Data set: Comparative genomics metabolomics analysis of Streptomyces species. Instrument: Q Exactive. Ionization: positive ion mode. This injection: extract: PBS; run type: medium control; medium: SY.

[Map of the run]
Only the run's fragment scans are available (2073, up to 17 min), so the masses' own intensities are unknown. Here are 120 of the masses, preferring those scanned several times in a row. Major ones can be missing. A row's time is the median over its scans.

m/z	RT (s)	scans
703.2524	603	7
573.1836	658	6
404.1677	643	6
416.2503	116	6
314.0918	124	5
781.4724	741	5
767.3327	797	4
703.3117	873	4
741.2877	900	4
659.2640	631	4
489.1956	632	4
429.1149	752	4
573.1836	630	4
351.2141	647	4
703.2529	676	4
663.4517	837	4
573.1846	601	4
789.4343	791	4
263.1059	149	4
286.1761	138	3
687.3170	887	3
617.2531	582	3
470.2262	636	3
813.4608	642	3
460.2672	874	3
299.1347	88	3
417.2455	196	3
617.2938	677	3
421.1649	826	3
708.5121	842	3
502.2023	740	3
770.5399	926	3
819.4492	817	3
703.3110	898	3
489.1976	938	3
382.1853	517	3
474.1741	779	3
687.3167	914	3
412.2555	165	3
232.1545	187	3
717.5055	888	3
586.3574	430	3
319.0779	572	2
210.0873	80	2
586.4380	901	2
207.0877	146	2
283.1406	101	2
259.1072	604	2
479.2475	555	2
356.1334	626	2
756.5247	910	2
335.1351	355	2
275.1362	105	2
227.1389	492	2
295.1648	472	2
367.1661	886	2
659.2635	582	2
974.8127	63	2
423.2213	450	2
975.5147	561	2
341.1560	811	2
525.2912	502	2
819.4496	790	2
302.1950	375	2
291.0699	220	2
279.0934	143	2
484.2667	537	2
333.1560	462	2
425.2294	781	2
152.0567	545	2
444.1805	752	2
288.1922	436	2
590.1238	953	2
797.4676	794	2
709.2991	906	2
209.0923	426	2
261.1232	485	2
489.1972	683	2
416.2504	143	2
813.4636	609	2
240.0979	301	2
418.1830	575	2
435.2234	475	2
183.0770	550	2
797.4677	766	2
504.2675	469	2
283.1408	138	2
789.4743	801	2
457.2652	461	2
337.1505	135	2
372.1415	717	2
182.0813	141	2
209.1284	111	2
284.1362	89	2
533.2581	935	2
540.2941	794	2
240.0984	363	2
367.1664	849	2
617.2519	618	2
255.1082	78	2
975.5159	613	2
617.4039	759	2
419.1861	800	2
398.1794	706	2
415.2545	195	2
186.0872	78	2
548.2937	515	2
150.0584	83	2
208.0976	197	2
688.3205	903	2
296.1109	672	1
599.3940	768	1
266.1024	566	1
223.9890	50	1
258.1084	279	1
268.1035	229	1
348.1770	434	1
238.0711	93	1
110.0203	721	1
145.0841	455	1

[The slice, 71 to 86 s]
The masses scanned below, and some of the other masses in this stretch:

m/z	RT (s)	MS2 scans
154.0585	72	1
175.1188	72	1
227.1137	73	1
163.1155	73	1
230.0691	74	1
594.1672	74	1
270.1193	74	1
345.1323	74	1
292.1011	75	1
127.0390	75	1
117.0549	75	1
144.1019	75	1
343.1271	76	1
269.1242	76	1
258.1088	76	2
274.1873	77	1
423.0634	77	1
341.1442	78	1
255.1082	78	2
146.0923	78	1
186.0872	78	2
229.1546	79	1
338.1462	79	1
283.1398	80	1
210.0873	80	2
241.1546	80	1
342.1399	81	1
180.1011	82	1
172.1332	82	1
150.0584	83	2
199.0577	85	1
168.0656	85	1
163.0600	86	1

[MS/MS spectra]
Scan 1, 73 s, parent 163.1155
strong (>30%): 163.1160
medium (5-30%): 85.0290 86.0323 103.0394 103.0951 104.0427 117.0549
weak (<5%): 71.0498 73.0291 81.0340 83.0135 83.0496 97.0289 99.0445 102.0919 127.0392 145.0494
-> Mass differences fit C3H9N to 104.0427, C2H4O2 to 103.0951. Ion formula C7H16NO3+; adduct and structure open. The selected precursor is its M+1 isotope peak.

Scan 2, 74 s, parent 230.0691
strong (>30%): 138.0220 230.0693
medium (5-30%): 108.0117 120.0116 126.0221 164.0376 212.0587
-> Assigned ions: 164.0376 C5H10NO3S+, 138.0220 C3H8NO3S+, 126.0221 C2H8NO3S+. [M+H]+, C6H15NO6S, O=S(=O)(O)CCNC(CO)(CO)CO, TES [level 2]. Class: Organic acids and derivatives > Organic sulfonic acids and derivatives.

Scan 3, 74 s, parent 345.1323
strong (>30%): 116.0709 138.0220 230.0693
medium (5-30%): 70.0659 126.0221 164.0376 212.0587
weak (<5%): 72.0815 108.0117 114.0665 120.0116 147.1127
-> Low-mass fragments fit 116.0709 C5H10NO2+, 70.0659 C4H8N+. No formula scored well. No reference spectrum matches.

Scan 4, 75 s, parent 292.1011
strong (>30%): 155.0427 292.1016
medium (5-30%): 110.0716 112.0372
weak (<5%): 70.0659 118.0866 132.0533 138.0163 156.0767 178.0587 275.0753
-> Fragment formulas: 155.0427 C4H8N2NaO3+, 132.0533 C5H7N3Na+, 112.0372 C3H7NNaO2+, 110.0716 C5H8N3+. Ion C10H15N5NaO4+, likely [M+Na]+ of C10H15N5O4; structure open. Class: Carboxylic acids and derivatives.
Chance of each structure for C10H15N5O4 [M+Na]+: CC(NC(N)=O)C(=O)NC(Cc1cnc[nH]1)C(=O)O (0.23); NC(=O)NCCC(=O)NC(Cc1c[nH]cn1)C(=O)O (in silico) (0.16); something else (0.61)

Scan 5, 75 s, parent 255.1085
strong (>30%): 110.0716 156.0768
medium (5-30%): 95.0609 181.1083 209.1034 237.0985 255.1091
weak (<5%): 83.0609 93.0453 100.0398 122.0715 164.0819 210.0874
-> Peaks explained: 156.0768 C6H10N3O2+, 110.0716 C5H8N3+. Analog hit: N-Acetylhistidine | CC(=O)NC(Cc1cnc[nH]1)C(=O)O | [M+H]+ | delta +57.0215 | +C2H3NO. That gives C10H14N4O4 ([M+H]+). The link is tentative.

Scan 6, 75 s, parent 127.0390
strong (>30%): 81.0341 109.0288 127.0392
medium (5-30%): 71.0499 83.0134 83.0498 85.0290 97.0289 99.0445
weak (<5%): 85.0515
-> Fragments: 109.0288 C6H5O2+, 99.0445 C5H7O2+, 81.0341 C5H5O+. Ion formula C6H7O3+; adduct and structure open.

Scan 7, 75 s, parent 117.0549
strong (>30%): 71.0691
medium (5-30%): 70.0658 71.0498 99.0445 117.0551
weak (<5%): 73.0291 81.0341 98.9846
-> Mass differences fit H2O to 99.0445, CH2O2 to 71.0498. Low-mass fragments fit 99.0445 C5H7O2+, 71.0498 C4H7O+. No formula scored well. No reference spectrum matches.

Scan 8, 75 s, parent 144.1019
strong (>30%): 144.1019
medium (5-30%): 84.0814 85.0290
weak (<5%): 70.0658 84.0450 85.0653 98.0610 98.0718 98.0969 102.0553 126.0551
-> Fragment formulas: 102.0553 C4H8NO2+, 98.0969 C6H12N+, 85.0653 C5H9O+, 85.0290 C4H5O2+, 84.0814 C5H10N+, 84.0450 C4H6NO+. Ion formula C7H14NO2+; adduct and structure open.

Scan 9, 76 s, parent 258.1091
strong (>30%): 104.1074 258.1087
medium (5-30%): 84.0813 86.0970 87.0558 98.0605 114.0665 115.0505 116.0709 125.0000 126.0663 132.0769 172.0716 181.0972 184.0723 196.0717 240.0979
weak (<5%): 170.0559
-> Mass differences fit H2O to 240.0979. Candidate ion formulas, none certain: C10H16N3O5+ 0.65; C8H21NO6P+ 0.11. If right, neutral C10H15N3O5, [M+H]+. Assuming C10H16N3O5+: assigned product ions: 240.0979 C10H14N3O4+, 196.0717 C8H10N3O3+, 172.0716 C6H10N3O3+, 86.0970 C5H12N+. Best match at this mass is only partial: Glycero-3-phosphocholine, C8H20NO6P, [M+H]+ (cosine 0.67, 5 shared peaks).

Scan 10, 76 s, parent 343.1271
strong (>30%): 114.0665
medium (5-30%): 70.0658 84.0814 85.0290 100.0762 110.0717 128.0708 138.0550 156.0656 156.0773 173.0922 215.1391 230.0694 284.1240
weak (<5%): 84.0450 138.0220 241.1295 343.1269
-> Low-mass fragments fit 138.0550 C7H8NO2+, 128.0708 C6H10NO2+, 114.0665 C4H8N3O+, 110.0717 C5H8N3+, 70.0658 C4H8N+. No formula scored well. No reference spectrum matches.

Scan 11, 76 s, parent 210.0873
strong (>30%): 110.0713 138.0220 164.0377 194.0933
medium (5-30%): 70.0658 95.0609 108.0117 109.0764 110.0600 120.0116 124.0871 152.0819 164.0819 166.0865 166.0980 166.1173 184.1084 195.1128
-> Mass differences fit CO2 to 166.0980, C3H2O3 to 124.0871. Fragment formulas: 166.0980 C8H12N3O+, 124.0871 C6H10N3+, 110.0713 C5H8N3+, 109.0764 C6H9N2+, 95.0609 C5H7N2+, 70.0658 C4H8N+. Ion C9H12N3O3+, likely [M+H]+ of C9H11N3O3; structure open.

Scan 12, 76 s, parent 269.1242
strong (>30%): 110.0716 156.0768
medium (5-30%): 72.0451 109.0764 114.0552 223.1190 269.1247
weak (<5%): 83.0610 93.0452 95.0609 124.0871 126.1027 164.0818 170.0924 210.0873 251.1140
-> Assigned product ions: 223.1190 C10H15N4O2+, 156.0768 C6H10N3O2+, 114.0552 C5H8NO2+, 110.0716 C5H8N3+. N-Acetyl-L-carnosine, C11H16N4O4, [M+H]+, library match (level 2). SMILES C(=O)(CCNC(C)=O)NC(Cc1cnc[nH]1)C(=O)O. Compound class: Peptidomimetics.

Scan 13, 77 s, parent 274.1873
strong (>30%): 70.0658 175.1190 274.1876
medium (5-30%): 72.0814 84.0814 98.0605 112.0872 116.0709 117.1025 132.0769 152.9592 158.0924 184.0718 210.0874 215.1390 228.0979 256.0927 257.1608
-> Assigned ions: 257.1608 C11H21N4O3+, 215.1390 C10H19N2O3+, 175.1190 C6H15N4O2+, 117.1025 C5H13N2O+, 112.0872 C5H10N3+, 70.0658 C4H8N+. Ion C11H24N5O3+, likely [M+H]+ of C11H23N5O3; structure open.
Chance of each structure for C11H23N5O3 [M+H]+: Arg-Val, CC(C)C(NC(=O)C(N)CCCNC(=N)N)C(=O)O (0.20); something else (0.80)

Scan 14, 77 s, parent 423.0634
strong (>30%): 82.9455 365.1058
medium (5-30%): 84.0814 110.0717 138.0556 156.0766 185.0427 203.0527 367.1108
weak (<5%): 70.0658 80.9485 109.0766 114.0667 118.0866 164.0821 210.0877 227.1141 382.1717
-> Low-mass fragments fit 156.0766 C6H10N3O2+, 138.0556 C7H8NO2+, 110.0717 C5H8N3+, 84.0814 C5H10N+. No formula scored well. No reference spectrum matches.

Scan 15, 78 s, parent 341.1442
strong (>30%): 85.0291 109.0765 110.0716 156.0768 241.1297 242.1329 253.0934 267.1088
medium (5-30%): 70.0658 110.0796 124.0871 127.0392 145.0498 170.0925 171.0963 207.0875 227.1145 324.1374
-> Low-mass fragments fit 170.0925 C7H12N3O2+, 156.0768 C6H10N3O2+, 110.0716 C5H8N3+, 109.0765 C6H9N2+, 85.0291 C4H5O2+. No formula scored well. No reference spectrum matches.

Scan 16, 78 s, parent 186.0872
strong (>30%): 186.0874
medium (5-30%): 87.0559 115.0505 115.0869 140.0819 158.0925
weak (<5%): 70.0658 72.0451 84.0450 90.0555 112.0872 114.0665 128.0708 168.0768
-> Fragments: 140.0819 C6H10N3O+, 87.0559 C3H7N2O+. Ion formula C7H12N3O3+; adduct and structure open.

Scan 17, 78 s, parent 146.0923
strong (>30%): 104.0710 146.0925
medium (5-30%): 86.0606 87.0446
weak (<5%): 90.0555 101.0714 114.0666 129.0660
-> Peaks explained: 104.0710 C4H10NO2+, 101.0714 C4H9N2O+, 87.0446 C4H7O2+, 86.0606 C4H8NO+. Ion C5H12N3O2+, likely [M+H]+ of C5H11N3O2; structure open.
Chance of each structure for C5H11N3O2 [M+H]+: Creatine methyl ester, COC(=O)CN(C)C(=N)N (0.12); something else (0.88)

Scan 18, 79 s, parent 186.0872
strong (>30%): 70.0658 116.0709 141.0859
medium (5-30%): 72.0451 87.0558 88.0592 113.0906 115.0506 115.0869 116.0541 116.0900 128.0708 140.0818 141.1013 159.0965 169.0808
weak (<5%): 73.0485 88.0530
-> Mass differences fit CH2O2 to 140.0818. Ion C7H12N3O3+, likely [M+H]+ of C7H11N3O3; structure open.

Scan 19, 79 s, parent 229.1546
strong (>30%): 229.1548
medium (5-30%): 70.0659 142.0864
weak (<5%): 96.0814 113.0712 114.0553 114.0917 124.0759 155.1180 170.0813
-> Tentatively Tmap, CC(C(=O)N1CCCC1C(=O)[O-])[N+](C)(C)C or a related isomer (C11H21N2O3, [M]+).
Chance of each structure for C11H20N2O3 [M]+: Tmap, CC(C(=O)N1CCCC1C(=O)[O-])[N+](C)(C)C (0.50); something else (0.50)

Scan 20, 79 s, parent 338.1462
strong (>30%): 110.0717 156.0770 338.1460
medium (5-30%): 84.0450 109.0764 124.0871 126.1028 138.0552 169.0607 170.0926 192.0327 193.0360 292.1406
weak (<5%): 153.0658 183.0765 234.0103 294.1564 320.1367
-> Assigned product ions: 156.0770 C6H10N3O2+, 110.0717 C5H8N3+. Ion C14H20N5O5+, likely [M+H]+ of C14H19N5O5; structure open.

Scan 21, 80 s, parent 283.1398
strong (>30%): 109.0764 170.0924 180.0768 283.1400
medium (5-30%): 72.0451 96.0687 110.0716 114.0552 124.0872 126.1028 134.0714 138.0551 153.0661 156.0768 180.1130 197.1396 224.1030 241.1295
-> Fragments: 170.0924 C7H12N3O2+, 109.0764 C6H9N2+. Ion C12H19N4O4+, likely [M+H]+ of C12H18N4O4; structure open. Class: Peptidomimetics.
Chance of each structure for C12H18N4O4 [M+H]+: CC(=O)NCCC(=O)NC(Cc1cncn1C)C(=O)O (in silico) (0.22); something else (0.78)

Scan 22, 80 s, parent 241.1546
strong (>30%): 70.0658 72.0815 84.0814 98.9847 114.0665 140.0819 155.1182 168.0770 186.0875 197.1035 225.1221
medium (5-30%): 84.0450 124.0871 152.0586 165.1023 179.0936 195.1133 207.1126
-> Mass differences fit C2H6O to 195.1133. Tentative composition C12H21N2O3+. This scan alone may not settle the call.

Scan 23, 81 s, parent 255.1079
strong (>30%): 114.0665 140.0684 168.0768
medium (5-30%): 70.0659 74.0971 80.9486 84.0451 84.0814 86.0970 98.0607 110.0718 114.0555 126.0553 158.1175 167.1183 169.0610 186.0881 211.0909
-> Ion C10H15N4O4+, likely [M+H]+ of C10H14N4O4; structure open. This scan alone may not settle the call.
Chance of each structure for C10H14N4O4 [M+H]+: O=CNCCC(=O)NC(Cc1cnc[nH]1)C(=O)O (in silico) (0.15); something else (0.85)

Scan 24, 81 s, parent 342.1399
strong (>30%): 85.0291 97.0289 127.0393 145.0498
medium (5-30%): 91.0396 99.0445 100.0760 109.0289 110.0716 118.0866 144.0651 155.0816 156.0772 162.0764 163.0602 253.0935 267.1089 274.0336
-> Assigned product ions: 145.0498 C6H9O4+, 127.0393 C6H7O3+, 97.0289 C5H5O2+, 85.0291 C4H5O2+. Ion C12H24NO10+, likely [M+NH4]+ of C12H20O10; structure open.
Chance of each structure for C12H20O10 [M+NH4]+: OCC1OC(OC2(CO)OC3COC2C3O)C(O)C(O)C1O (0.19); OCC1OC(OC2C3COC(O3)C(O)C2O)C(O)C(O)C1O (0.05); Difructose anhydride III, OCC1OC2(COC3(CO)OC(CO)C(O)C3O2)C(O)C1O (0.04); something else (0.72)

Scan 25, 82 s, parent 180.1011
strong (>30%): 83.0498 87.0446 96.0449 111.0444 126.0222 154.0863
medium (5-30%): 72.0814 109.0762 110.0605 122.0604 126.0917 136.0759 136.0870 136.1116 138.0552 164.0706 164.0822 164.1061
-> Mass differences fit C3H6 to 138.0552, CO2 to 136.1116. Low-mass fragments fit 154.0863 C8H12NO2+, 111.0444 C6H7O2+, 96.0449 C5H6NO+, 87.0446 C4H7O2+, 83.0498 C5H7O+. No formula scored well. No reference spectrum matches.

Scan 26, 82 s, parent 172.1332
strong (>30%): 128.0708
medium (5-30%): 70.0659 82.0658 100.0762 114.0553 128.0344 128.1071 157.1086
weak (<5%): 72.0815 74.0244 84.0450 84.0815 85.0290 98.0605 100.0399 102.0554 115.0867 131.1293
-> Assigned product ions: 128.1071 C7H14NO+, 128.0708 C6H10NO2+, 114.0553 C5H8NO2+, 82.0658 C5H8N+. Ion C9H18NO2+, likely [M+H]+ of C9H17NO2; structure open.

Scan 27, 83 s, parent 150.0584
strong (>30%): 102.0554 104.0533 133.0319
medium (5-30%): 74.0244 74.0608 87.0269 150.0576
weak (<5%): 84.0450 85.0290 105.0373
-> Peaks explained: 133.0319 C5H9O2S+, 104.0533 C4H10NS+. [M+H]+ of Methionine (C5H11NO2S); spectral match. CSCCC(N)C(=O)O

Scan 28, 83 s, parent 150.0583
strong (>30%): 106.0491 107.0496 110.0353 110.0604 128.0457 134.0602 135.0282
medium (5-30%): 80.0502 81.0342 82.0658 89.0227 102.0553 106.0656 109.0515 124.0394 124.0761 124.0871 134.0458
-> Mass differences fit CH4S to 102.0553. Tentative composition C5H12NO2S+. Much of the strong signal is not assigned to this ion.

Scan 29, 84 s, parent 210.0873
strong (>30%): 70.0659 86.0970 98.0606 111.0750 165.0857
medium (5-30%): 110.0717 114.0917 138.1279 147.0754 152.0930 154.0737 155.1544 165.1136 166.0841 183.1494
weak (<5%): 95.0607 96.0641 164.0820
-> Peaks explained: 98.0606 C5H8NO+, 70.0659 C4H8N+. Ion C9H12N3O3+, likely [M+H]+ of C9H11N3O3; structure open.

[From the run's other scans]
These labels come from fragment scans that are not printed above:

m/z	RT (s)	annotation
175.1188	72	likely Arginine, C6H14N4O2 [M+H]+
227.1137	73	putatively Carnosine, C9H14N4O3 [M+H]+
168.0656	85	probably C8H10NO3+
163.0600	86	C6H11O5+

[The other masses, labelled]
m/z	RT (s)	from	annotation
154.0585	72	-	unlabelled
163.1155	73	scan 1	perhaps an isotope peak of C7H16NO3+
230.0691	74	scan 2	putatively TES, C6H15NO6S [M+H]+, usually a lab contaminant
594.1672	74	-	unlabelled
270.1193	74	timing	probably [M+H]+ of the molecule that gives 292.1011 (C10H15N5O4)
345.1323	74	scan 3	unlabelled
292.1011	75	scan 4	probably C10H15N5O4 [M+Na]+
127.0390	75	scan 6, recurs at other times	C6H7O3+ (perhaps background, or a peak's tail)
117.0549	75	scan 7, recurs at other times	unlabelled (perhaps background, or a peak's tail)
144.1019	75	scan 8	C7H14NO2+
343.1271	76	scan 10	unlabelled
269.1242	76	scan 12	putatively N-Acetyl-L-carnosine, C11H16N4O4 [M+H]+
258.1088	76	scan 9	unlabelled
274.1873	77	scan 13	probably C11H23N5O3 [M+H]+
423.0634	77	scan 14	unlabelled
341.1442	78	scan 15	unlabelled
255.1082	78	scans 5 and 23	probably C10H14N4O4 [M+H]+
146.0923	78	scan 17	probably C5H11N3O2 [M+H]+
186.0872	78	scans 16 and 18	probably C7H11N3O3 [M+H]+
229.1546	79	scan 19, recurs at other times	tentatively Tmap or an isomer, C11H21N2O3 [M]+ (perhaps background, or a peak's tail)
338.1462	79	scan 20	probably C14H19N5O5 [M+H]+
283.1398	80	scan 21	probably C12H18N4O4 [M+H]+
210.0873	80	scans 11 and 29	probably C9H11N3O3 [M+H]+
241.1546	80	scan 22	tentatively C12H21N2O3+
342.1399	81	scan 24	probably C12H20O10 [M+NH4]+
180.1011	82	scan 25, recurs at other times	unlabelled (perhaps background, or a peak's tail)
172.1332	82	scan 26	probably C9H17NO2 [M+H]+
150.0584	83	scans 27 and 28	putatively Methionine, C5H11NO2S [M+H]+
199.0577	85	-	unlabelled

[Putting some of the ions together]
- At 75 s, 2 masses probably come from one molecule, C10H15N5O4: 292.1011 [M+Na]+ and 270.1193 [M+H]+.